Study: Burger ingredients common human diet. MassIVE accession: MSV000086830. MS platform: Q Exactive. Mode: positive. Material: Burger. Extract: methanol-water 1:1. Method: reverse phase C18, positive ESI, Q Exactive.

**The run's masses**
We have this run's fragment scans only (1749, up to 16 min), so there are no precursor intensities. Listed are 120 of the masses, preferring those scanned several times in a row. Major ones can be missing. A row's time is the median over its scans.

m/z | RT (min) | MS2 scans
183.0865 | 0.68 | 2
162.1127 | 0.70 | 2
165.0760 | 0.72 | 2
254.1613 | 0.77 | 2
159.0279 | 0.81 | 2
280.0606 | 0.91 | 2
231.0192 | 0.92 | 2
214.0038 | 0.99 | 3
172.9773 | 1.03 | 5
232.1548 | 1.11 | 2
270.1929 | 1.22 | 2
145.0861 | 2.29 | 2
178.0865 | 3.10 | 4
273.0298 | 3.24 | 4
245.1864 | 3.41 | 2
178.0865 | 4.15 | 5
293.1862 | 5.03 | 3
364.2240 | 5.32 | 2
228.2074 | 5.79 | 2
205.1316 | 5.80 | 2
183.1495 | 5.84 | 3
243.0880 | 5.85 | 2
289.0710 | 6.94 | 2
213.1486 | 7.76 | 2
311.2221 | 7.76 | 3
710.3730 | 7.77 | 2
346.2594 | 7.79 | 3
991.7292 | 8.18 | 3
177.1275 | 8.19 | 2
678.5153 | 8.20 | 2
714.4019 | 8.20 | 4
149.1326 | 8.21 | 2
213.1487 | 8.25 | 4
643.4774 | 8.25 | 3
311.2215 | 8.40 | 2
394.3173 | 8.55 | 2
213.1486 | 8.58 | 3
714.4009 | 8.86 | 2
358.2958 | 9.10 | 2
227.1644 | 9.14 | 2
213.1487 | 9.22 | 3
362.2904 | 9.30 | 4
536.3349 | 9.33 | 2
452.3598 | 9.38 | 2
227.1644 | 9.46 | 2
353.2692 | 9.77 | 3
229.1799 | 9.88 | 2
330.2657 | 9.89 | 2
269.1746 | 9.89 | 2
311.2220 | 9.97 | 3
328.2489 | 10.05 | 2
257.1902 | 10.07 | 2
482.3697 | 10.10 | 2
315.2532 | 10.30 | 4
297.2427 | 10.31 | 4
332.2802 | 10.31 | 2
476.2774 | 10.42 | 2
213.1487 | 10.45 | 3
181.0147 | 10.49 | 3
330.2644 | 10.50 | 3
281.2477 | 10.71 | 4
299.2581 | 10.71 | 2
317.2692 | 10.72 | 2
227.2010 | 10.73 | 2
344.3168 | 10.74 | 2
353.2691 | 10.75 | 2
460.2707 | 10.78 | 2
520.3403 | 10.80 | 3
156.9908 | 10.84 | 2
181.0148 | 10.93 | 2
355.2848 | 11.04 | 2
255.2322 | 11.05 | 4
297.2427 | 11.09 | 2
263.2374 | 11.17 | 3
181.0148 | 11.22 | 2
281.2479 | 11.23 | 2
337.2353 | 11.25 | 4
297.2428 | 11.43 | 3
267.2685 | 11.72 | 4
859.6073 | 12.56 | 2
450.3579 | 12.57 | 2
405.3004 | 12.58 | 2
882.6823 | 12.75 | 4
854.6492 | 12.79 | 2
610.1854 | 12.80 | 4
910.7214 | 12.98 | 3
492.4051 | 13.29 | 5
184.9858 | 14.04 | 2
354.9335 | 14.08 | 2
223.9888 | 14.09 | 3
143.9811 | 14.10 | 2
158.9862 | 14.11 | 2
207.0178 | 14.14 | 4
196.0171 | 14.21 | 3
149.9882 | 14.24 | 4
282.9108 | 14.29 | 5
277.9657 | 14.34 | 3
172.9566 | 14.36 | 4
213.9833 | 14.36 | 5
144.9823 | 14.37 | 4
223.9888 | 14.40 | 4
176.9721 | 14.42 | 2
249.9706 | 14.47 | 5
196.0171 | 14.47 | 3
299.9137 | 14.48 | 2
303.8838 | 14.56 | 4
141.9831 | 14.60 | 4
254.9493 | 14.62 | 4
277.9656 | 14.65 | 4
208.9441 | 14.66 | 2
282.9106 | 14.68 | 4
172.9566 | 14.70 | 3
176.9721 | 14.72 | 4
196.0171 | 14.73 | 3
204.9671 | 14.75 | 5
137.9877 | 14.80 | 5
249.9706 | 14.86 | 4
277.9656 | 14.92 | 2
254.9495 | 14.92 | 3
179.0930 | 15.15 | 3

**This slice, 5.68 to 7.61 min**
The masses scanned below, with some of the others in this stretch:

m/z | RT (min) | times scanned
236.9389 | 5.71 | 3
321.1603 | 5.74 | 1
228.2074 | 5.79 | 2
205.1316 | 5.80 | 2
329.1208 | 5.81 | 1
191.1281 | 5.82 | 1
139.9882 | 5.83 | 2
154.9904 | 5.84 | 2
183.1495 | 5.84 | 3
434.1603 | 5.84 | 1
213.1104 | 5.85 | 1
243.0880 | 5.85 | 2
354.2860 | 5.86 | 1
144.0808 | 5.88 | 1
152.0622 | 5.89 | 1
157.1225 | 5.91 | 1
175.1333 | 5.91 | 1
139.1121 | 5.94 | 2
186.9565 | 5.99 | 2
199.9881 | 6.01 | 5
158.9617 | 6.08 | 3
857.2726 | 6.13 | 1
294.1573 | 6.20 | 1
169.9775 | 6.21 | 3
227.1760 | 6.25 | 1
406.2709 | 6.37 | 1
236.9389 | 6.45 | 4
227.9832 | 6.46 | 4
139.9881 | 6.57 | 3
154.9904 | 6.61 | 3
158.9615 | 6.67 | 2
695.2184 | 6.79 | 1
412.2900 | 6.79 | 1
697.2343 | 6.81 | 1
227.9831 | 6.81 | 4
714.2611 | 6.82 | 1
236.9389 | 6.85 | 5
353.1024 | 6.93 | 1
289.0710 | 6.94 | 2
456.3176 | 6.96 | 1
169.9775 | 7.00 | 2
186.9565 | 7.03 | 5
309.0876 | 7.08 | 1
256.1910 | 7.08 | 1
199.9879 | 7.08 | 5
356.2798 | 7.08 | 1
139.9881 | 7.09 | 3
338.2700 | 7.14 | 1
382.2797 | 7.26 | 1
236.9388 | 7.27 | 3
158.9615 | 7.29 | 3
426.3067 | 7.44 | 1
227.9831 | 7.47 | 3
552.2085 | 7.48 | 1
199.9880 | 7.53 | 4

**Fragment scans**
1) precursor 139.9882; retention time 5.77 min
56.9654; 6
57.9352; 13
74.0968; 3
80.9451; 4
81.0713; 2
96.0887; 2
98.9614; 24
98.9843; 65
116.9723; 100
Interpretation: Reads as inorganic or metal-containing ion.

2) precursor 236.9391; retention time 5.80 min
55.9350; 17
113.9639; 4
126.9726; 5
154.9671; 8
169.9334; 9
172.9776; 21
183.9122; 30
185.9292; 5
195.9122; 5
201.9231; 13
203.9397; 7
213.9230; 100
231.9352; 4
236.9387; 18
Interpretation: Reads as inorganic or metal-containing ion.

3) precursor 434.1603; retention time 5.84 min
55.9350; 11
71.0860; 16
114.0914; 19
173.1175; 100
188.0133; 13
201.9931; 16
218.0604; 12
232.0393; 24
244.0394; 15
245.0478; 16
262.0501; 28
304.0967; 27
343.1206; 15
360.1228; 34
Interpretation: Ion C25H24NO6+; neutral C25H23NO6, RDBE 15; structure open.
Fragment ions: 71.0860: C5H11+ | 114.0914: C6H12NO+ | 218.0604: C15H8NO+ | 304.0967: C19H14NO3+ | 343.1206: C22H17NO3+• | 360.1228: C22H18NO4+ (C3H6O2 lost)

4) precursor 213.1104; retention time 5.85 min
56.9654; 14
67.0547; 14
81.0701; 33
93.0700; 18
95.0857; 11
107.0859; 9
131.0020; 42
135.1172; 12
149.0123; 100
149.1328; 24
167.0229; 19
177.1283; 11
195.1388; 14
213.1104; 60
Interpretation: Best ion formula, uncertain: C9H18NaO4+. This ion alone may not settle the call. Much of the strong signal is not assigned to this ion.

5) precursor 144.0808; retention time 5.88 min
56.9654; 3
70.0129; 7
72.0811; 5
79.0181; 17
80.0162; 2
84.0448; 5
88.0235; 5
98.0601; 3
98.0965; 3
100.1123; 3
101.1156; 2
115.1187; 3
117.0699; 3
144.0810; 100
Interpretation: Best ion formula, uncertain: C10H10N+. May be an in-source fragment.

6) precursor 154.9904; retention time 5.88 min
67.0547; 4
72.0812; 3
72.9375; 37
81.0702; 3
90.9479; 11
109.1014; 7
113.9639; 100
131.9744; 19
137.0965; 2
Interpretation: Reads as inorganic or metal-containing ion.

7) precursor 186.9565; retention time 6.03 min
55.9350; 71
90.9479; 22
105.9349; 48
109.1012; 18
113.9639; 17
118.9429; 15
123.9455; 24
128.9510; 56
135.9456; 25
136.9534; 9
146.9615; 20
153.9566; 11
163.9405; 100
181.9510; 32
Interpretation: Reads as inorganic or metal-containing ion.

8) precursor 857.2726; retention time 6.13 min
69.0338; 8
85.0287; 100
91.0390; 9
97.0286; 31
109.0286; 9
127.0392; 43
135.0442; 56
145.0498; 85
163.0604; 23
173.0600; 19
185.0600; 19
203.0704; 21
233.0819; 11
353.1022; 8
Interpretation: [M+H]+ of C38H48O22; a weak lead is OCC1OC(OCC2OC(Oc3cc4c(cc3C3OCC5C(c6ccc7c(c6)OCO7)OCC35)OCO4)C(OC3OC(CO)C(O)C(O)C3O)C(O)C2O)C(O)C(O)C1O or something close to it.
Chance of each structure for C38H48O22 [M+H]+: OCC1OC(OCC2OC(Oc3cc4c(cc3C3OCC5C(c6ccc7c(c6)OCO7)OCC35)OCO4)C(OC3OC(CO)C(O)C(O)C3O)C(O)C2O)C(O)C(O)C1O (0.28) | OCC1OC(OCC2OC(Oc3cc4c(cc3C3OCC5C(c6ccc7c(c6)OCO7)OCC35)OCO4)C(O)C(OC3OC(CO)C(O)C(O)C3O)C2O)C(O)C(O)C1O (0.12) | OCC1OC(OCC2OC(OCC3OC(Oc4cc5c(cc4C4OCC6C(c7ccc8c(c7)OCO8)OCC46)OCO5)C(O)C(O)C3O)C(O)C(O)C2O)C(O)C(O)C1O (0.07) | not listed (0.53)
Fragment ions: 69.0338: C4H5O+ | 85.0287: C4H5O2+ | 91.0390: C3H7O3+ | 97.0286: C5H5O2+ | 109.0286: C6H5O2+ | 127.0392: C6H7O3+ | 135.0442: C8H7O2+ | 145.0498: C6H9O4+ | 163.0604: C6H11O5+ | 173.0600: C11H9O2+ | 185.0600: C12H9O2+ | 203.0704: C12H11O3+ | 233.0819: C13H13O4+ | 353.1022: C20H17O6+

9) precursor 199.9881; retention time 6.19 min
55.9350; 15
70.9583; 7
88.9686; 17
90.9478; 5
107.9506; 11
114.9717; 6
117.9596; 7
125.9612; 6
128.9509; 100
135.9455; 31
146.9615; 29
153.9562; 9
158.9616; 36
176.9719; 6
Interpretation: Reads as inorganic or metal-containing ion.

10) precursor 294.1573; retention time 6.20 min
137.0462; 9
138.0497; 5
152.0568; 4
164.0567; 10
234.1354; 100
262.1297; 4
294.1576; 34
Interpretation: Losses from the precursor: C2H4O2 to 234.1354. Low-mass fragments fit 164.0567 C6H6N5O+, 137.0462 C5H5N4O+.

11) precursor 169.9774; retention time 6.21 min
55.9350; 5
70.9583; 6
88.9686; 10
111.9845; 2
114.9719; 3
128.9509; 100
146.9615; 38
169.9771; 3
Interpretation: Reads as inorganic or metal-containing ion.

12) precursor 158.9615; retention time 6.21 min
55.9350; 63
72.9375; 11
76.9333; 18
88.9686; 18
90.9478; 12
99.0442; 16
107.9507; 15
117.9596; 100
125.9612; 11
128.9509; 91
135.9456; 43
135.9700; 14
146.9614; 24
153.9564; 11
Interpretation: Reads as salt cluster ion.

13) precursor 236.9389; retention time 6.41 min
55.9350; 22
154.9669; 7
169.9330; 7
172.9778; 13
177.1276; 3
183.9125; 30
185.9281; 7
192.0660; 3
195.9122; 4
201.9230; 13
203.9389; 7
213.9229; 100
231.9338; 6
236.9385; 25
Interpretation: Reads as inorganic or metal-containing ion.

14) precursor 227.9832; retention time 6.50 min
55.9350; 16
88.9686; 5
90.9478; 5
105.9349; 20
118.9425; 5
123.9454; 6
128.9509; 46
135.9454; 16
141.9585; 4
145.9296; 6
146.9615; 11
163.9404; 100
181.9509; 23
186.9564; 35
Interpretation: Reads as inorganic or metal-containing ion.

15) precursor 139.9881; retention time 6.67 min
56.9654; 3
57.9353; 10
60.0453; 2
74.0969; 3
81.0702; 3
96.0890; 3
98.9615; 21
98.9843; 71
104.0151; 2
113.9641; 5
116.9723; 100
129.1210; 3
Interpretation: Reads as inorganic or metal-containing ion.

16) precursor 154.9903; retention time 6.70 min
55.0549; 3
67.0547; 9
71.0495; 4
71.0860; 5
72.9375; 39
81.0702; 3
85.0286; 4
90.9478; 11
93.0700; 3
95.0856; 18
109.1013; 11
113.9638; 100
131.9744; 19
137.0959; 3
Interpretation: Reads as inorganic or metal-containing ion.

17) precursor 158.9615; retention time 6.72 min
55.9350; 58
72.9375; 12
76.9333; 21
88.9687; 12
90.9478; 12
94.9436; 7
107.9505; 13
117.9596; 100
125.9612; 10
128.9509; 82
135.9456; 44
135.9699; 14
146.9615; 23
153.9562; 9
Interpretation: Reads as salt cluster ion.

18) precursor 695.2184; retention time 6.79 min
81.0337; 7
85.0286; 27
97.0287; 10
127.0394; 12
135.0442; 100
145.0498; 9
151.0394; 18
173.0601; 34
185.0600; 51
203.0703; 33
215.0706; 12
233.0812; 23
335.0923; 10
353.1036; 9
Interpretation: Ion C32H39O17+, likely [M+H]+ of C32H38O17; structure open. Likely class: Lignan glycosides.
Chance of each structure for C32H38O17 [M+H]+: Neocuscutoside C, OCC1OC(OCC2OC(Oc3cc4c(cc3C3OCC5C(c6ccc7c(c6)OCO7)OCC35)OCO4)C(O)C(O)C2O)C(O)C(O)C1O (0.20) | Sesaminol glucosyl-(1->2)-glucoside, OCC1OC(OC2C(Oc3cc4c(cc3C3OCC5C(c6ccc7c(c6)OCO7)OCC35)OCO4)OC(CO)C(O)C2O)C(O)C(O)C1O (0.16) | OCC1OC(OC2C(CO)OC(Oc3cc4c(cc3C3OCC5C(c6ccc7c(c6)OCO7)OCC35)OCO4)C(O)C2O)C(O)C(O)C1O (0.07) | OCC1OC(OC2C(O)C(CO)OC(Oc3cc4c(cc3C3OCC5C(c6ccc7c(c6)OCO7)OCC35)OCO4)C2O)C(O)C(O)C1O (0.04) | not listed (0.53)
Fragment ions: 81.0337: C5H5O+ | 85.0286: C4H5O2+ | 97.0287: C5H5O2+ | 127.0394: C6H7O3+ | 135.0442: C8H7O2+ | 145.0498: C6H9O4+ | 151.0394: C8H7O3+ | 173.0601: C11H9O2+ | 185.0600: C12H9O2+ | 203.0703: C12H11O3+ | 215.0706: C13H11O3+ | 233.0812: C13H13O4+ | 335.0923: C20H15O5+

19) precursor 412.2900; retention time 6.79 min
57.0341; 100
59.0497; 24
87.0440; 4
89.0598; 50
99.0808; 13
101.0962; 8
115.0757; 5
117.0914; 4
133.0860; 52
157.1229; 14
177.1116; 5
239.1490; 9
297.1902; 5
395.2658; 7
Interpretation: Low-mass fragments fit 157.1229 C9H17O2+, 133.0860 C6H13O3+, 101.0962 C6H13O+, 99.0808 C6H11O+, 89.0598 C4H9O2+, 59.0497 C3H7O+. Commonly read as 133.0860 (polyethylene glycol unit), 89.0598 (polyethylene glycol unit), though other structures fit.

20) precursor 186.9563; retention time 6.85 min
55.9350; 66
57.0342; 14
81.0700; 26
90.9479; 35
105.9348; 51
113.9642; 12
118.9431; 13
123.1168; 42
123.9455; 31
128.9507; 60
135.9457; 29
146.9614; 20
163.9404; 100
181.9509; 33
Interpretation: Reads as inorganic or metal-containing ion.

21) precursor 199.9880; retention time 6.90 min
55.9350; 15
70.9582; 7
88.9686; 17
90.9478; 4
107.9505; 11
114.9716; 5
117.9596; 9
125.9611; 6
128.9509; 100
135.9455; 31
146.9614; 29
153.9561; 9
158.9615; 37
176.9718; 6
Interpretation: Reads as inorganic or metal-containing ion.

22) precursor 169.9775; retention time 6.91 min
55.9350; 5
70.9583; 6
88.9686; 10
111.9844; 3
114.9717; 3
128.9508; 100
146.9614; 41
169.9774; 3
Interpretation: Reads as inorganic or metal-containing ion.

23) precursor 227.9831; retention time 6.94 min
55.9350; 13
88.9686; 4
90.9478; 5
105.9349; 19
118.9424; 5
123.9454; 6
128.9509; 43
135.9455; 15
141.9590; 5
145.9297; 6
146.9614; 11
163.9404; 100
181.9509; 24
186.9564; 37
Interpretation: Reads as inorganic or metal-containing ion.

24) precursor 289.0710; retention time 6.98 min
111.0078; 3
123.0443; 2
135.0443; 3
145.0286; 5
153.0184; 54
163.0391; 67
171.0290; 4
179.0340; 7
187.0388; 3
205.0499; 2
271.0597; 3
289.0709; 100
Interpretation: Likely Eriodictyol, O=C1CC(c2ccc(O)c(O)c2)Oc2cc(O)cc(O)c21 or a close isomer (C15H12O6, [M+H]+). Likely class: Linear 1,3-diarylpropanoids.
Chance of each structure for C15H12O6 [M+H]+: Eriodictyol, O=C1CC(c2ccc(O)c(O)c2)Oc2cc(O)cc(O)c21 (0.47) | 2',3,4,4',6'-pentahydroxychalcone, O=C(C=Cc1ccc(O)c(O)c1)c1c(O)cc(O)cc1O (0.22) | not listed (0.31)
Fragment ions: 111.0078: C5H3O3+ | 135.0443: C8H7O2+ | 145.0286: C9H5O2+ | 153.0184: C7H5O4+ | 163.0391: C9H7O3+ | 171.0290: C7H7O5+ | 179.0340: C9H7O4+ | 271.0597: C15H11O5+ (H2O lost) | 289.0709: C15H13O6+ precursor

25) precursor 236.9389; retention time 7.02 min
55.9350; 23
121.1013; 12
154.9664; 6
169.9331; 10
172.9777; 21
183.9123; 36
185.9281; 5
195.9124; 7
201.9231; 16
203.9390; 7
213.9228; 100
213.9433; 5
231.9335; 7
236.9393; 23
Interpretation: Reads as inorganic or metal-containing ion.

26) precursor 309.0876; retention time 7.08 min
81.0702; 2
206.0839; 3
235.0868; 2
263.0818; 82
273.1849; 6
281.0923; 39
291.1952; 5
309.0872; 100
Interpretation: Likely Flazin, O=C(O)c1cc2c([nH]c3ccccc32)c(-c2ccc(CO)o2)n1 (C17H12N2O4, [M+H]+).
Chance of each structure for C17H12N2O4 [M+H]+: Flazin, O=C(O)c1cc2c([nH]c3ccccc32)c(-c2ccc(CO)o2)n1 (0.76) | not listed (0.24)
Fragment ions: 263.0818: C16H11N2O2+ (CH2O2 lost) | 281.0923: C16H13N2O3+ (CO lost) | 309.0872: C17H13N2O4+ precursor

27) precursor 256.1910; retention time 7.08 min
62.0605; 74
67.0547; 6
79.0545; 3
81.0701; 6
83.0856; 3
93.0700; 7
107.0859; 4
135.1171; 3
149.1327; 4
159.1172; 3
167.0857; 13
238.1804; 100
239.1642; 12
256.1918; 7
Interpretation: A weak lead: NAE 12:2;O, C14H25NO3, [M+H]+.
Fragment ions: 62.0605: C2H8NO+ | 67.0547: C5H7+ | 81.0701: C6H9+ | 93.0700: C7H9+ | 149.1327: C11H17+ | 238.1804: C14H24NO2+ (H2O lost) | 239.1642: C14H23O3+ (NH3 lost) | 256.1918: C14H26NO3+ precursor

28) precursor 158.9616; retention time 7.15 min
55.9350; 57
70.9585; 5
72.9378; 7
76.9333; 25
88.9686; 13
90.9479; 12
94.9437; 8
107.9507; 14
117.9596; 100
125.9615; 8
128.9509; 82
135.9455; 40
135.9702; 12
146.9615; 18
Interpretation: Reads as salt cluster ion.

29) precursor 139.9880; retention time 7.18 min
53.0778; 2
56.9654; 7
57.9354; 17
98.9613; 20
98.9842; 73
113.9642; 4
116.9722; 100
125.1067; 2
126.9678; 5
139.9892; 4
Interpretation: Reads as inorganic or metal-containing ion.

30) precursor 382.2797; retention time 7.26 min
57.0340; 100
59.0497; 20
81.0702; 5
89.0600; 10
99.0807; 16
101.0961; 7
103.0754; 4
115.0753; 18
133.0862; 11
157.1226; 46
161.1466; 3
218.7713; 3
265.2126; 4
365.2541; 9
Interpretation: Ion C18H40NO7+, likely [M+NH4]+ of C18H36O7; structure open.
Chance of each structure for C18H36O7 [M+NH4]+: C=CCOCC(C)OCC(C)OCC(C)OCCOCCOCCO (in silico) (0.18) | not listed (0.82)
Fragment ions: 57.0340: C3H5O+ | 59.0497: C3H7O+ | 81.0702: C6H9+ | 89.0600: C4H9O2+ | 99.0807: C6H11O+ | 101.0961: C6H13O+ | 103.0754: C5H11O2+ | 115.0753: C6H11O2+ | 133.0862: C6H13O3+ | 157.1226: C9H17O2+ | 365.2541: C18H37O7+ (NH3 lost)

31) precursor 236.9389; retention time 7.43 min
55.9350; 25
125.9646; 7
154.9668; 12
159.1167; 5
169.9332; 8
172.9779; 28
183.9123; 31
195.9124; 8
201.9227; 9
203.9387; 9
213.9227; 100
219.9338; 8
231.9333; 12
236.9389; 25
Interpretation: Reads as inorganic or metal-containing ion.

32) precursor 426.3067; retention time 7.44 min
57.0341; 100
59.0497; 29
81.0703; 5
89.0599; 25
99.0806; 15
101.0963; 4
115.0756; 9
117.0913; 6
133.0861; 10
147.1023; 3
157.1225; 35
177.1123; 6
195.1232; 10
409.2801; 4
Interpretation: Ion C20H44NO8+, likely [M+NH4]+ of C20H40O8; structure open. Likely class: Organooxygen compounds.
Chance of each structure for C20H40O8 [M+NH4]+: C=CCOCC(C)OCC(C)OCC(C)OCCOCCOCCOCCO (in silico) (0.18) | not listed (0.82)
Fragment ions: 57.0341: C3H5O+ | 59.0497: C3H7O+ | 81.0703: C6H9+ | 89.0599: C4H9O2+ | 99.0806: C6H11O+ | 115.0756: C6H11O2+ | 117.0913: C6H13O2+ | 133.0861: C6H13O3+ | 157.1225: C9H17O2+ | 177.1123: C8H17O4+ | 195.1232: C8H19O5+ | 409.2801: C20H41O8+ (NH3 lost)

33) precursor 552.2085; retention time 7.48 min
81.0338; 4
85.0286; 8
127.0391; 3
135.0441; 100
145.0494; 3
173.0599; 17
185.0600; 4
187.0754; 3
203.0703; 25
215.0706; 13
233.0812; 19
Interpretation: [M+NH4]+ of C26H30O12; a weak lead is COc1cc(OC2OCC3C(c4ccc5c(c4)OCO5)OCC23)ccc1OC1OC(CO)C(O)C(O)C1O or something close to it.
Fragment ions: 81.0338: C5H5O+ | 85.0286: C4H5O2+ | 135.0441: C8H7O2+ | 173.0599: C11H9O2+ | 203.0703: C12H11O3+ | 215.0706: C13H11O3+ | 233.0812: C13H13O4+

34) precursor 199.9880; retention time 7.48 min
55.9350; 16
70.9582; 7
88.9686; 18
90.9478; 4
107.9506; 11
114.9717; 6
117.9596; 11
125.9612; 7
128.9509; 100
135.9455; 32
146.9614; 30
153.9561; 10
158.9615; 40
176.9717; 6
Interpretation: Reads as inorganic or metal-containing ion.

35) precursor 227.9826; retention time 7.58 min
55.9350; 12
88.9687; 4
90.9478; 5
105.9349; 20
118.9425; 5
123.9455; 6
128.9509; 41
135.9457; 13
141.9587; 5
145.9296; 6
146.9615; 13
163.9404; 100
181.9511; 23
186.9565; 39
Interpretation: Reads as inorganic or metal-containing ion.

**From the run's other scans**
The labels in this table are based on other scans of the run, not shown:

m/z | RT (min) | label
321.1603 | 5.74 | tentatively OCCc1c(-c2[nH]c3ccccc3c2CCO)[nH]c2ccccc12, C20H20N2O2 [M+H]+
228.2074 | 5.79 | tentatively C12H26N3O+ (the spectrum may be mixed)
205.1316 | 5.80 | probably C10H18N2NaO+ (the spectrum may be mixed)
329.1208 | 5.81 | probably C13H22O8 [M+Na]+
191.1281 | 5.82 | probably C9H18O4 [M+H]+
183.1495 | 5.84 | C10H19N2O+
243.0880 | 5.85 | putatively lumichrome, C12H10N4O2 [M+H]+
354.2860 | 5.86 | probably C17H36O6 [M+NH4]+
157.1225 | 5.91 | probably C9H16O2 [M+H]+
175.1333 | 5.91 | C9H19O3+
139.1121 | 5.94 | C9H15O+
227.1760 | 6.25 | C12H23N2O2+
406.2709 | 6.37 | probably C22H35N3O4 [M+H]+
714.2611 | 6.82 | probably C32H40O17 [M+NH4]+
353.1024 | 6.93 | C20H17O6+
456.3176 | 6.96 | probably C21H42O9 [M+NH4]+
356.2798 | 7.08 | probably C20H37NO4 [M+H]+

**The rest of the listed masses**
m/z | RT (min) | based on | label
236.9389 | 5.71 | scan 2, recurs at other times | probably an inorganic or metal-containing ion (perhaps background, or a peak's tail)
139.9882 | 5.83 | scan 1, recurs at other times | probably an inorganic or metal-containing ion (perhaps background, or a peak's tail)
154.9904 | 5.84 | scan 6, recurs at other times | probably an inorganic or metal-containing ion (perhaps background, or a peak's tail)
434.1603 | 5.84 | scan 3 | C25H24NO6+
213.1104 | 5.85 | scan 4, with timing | probably [M+Na]+ of the molecule that gives 191.1281 (C9H18O4)
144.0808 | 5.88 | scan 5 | tentatively C10H10N+
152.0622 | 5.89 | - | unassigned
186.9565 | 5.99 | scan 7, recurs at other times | probably an inorganic or metal-containing ion (perhaps background, or a peak's tail)
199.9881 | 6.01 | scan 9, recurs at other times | probably an inorganic or metal-containing ion (perhaps background, or a peak's tail)
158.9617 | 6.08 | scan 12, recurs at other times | probably a salt cluster ion (perhaps background, or a peak's tail)
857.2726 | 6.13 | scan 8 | tentatively OCC1OC(OCC2OC(Oc3cc4c(cc3C3OCC5C(c6ccc7c(c6)OCO7)OCC35)OCO4)C(OC3OC(CO)C(O)C(O)C3O)C(O)C2O)C(O)C(O)C1O or an isomer, C38H48O22 [M+H]+
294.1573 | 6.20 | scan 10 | unassigned
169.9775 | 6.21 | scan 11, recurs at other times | probably an inorganic or metal-containing ion (perhaps background, or a peak's tail)
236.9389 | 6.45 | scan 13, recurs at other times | probably an inorganic or metal-containing ion (perhaps background, or a peak's tail)
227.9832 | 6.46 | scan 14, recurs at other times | probably an inorganic or metal-containing ion (perhaps background, or a peak's tail)
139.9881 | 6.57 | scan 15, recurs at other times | probably an inorganic or metal-containing ion (perhaps background, or a peak's tail)
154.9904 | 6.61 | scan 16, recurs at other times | probably an inorganic or metal-containing ion (perhaps background, or a peak's tail)
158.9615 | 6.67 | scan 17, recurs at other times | probably a salt cluster ion (perhaps background, or a peak's tail)
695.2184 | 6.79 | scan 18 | probably C32H38O17 [M+H]+
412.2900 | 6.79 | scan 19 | unassigned
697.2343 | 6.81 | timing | probably [M+H]+ of the molecule that gives 714.2611 (C32H40O17)
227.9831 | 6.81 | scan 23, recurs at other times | probably an inorganic or metal-containing ion (perhaps background, or a peak's tail)
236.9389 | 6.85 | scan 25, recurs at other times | probably an inorganic or metal-containing ion (perhaps background, or a peak's tail)
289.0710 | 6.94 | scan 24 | likely Eriodictyol or an isomer, C15H12O6 [M+H]+
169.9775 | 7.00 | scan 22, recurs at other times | probably an inorganic or metal-containing ion (perhaps background, or a peak's tail)
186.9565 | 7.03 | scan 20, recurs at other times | probably an inorganic or metal-containing ion (perhaps background, or a peak's tail)
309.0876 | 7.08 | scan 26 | likely Flazin, C17H12N2O4 [M+H]+
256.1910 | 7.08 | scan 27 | tentatively NAE 12:2;O, C14H25NO3 [M+H]+
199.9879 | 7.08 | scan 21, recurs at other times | probably an inorganic or metal-containing ion (perhaps background, or a peak's tail)
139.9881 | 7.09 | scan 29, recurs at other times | probably an inorganic or metal-containing ion (perhaps background, or a peak's tail)
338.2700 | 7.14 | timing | probably [M+H-H2O]+ of the molecule that gives 356.2798 (C20H37NO4)
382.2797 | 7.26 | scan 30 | probably C18H36O7 [M+NH4]+
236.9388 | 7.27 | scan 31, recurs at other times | probably an inorganic or metal-containing ion (perhaps background, or a peak's tail)
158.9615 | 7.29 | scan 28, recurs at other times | probably a salt cluster ion (perhaps background, or a peak's tail)
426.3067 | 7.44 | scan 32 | probably C20H40O8 [M+NH4]+
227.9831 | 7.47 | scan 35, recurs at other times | probably an inorganic or metal-containing ion (perhaps background, or a peak's tail)
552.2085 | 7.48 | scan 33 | tentatively COc1cc(OC2OCC3C(c4ccc5c(c4)OCO5)OCC23)ccc1OC1OC(CO)C(O)C(O)C1O or an isomer, C26H30O12 [M+NH4]+
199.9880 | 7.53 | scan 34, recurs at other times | probably an inorganic or metal-containing ion (perhaps background, or a peak's tail)

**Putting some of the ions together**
- At 5.82 min, 2 masses probably come from one molecule, C9H18O4: 191.1281 [M+H]+ and 213.1104 [M+Na]+.
- At 6.82 min, 2 masses probably come from one molecule, C32H40O17: 714.2611 [M+NH4]+ and 697.2343 [M+H]+.
- At 7.08 min, 2 masses probably come from one molecule, C20H37NO4: 356.2798 [M+H]+ and 338.2700 [M+H-H2O]+.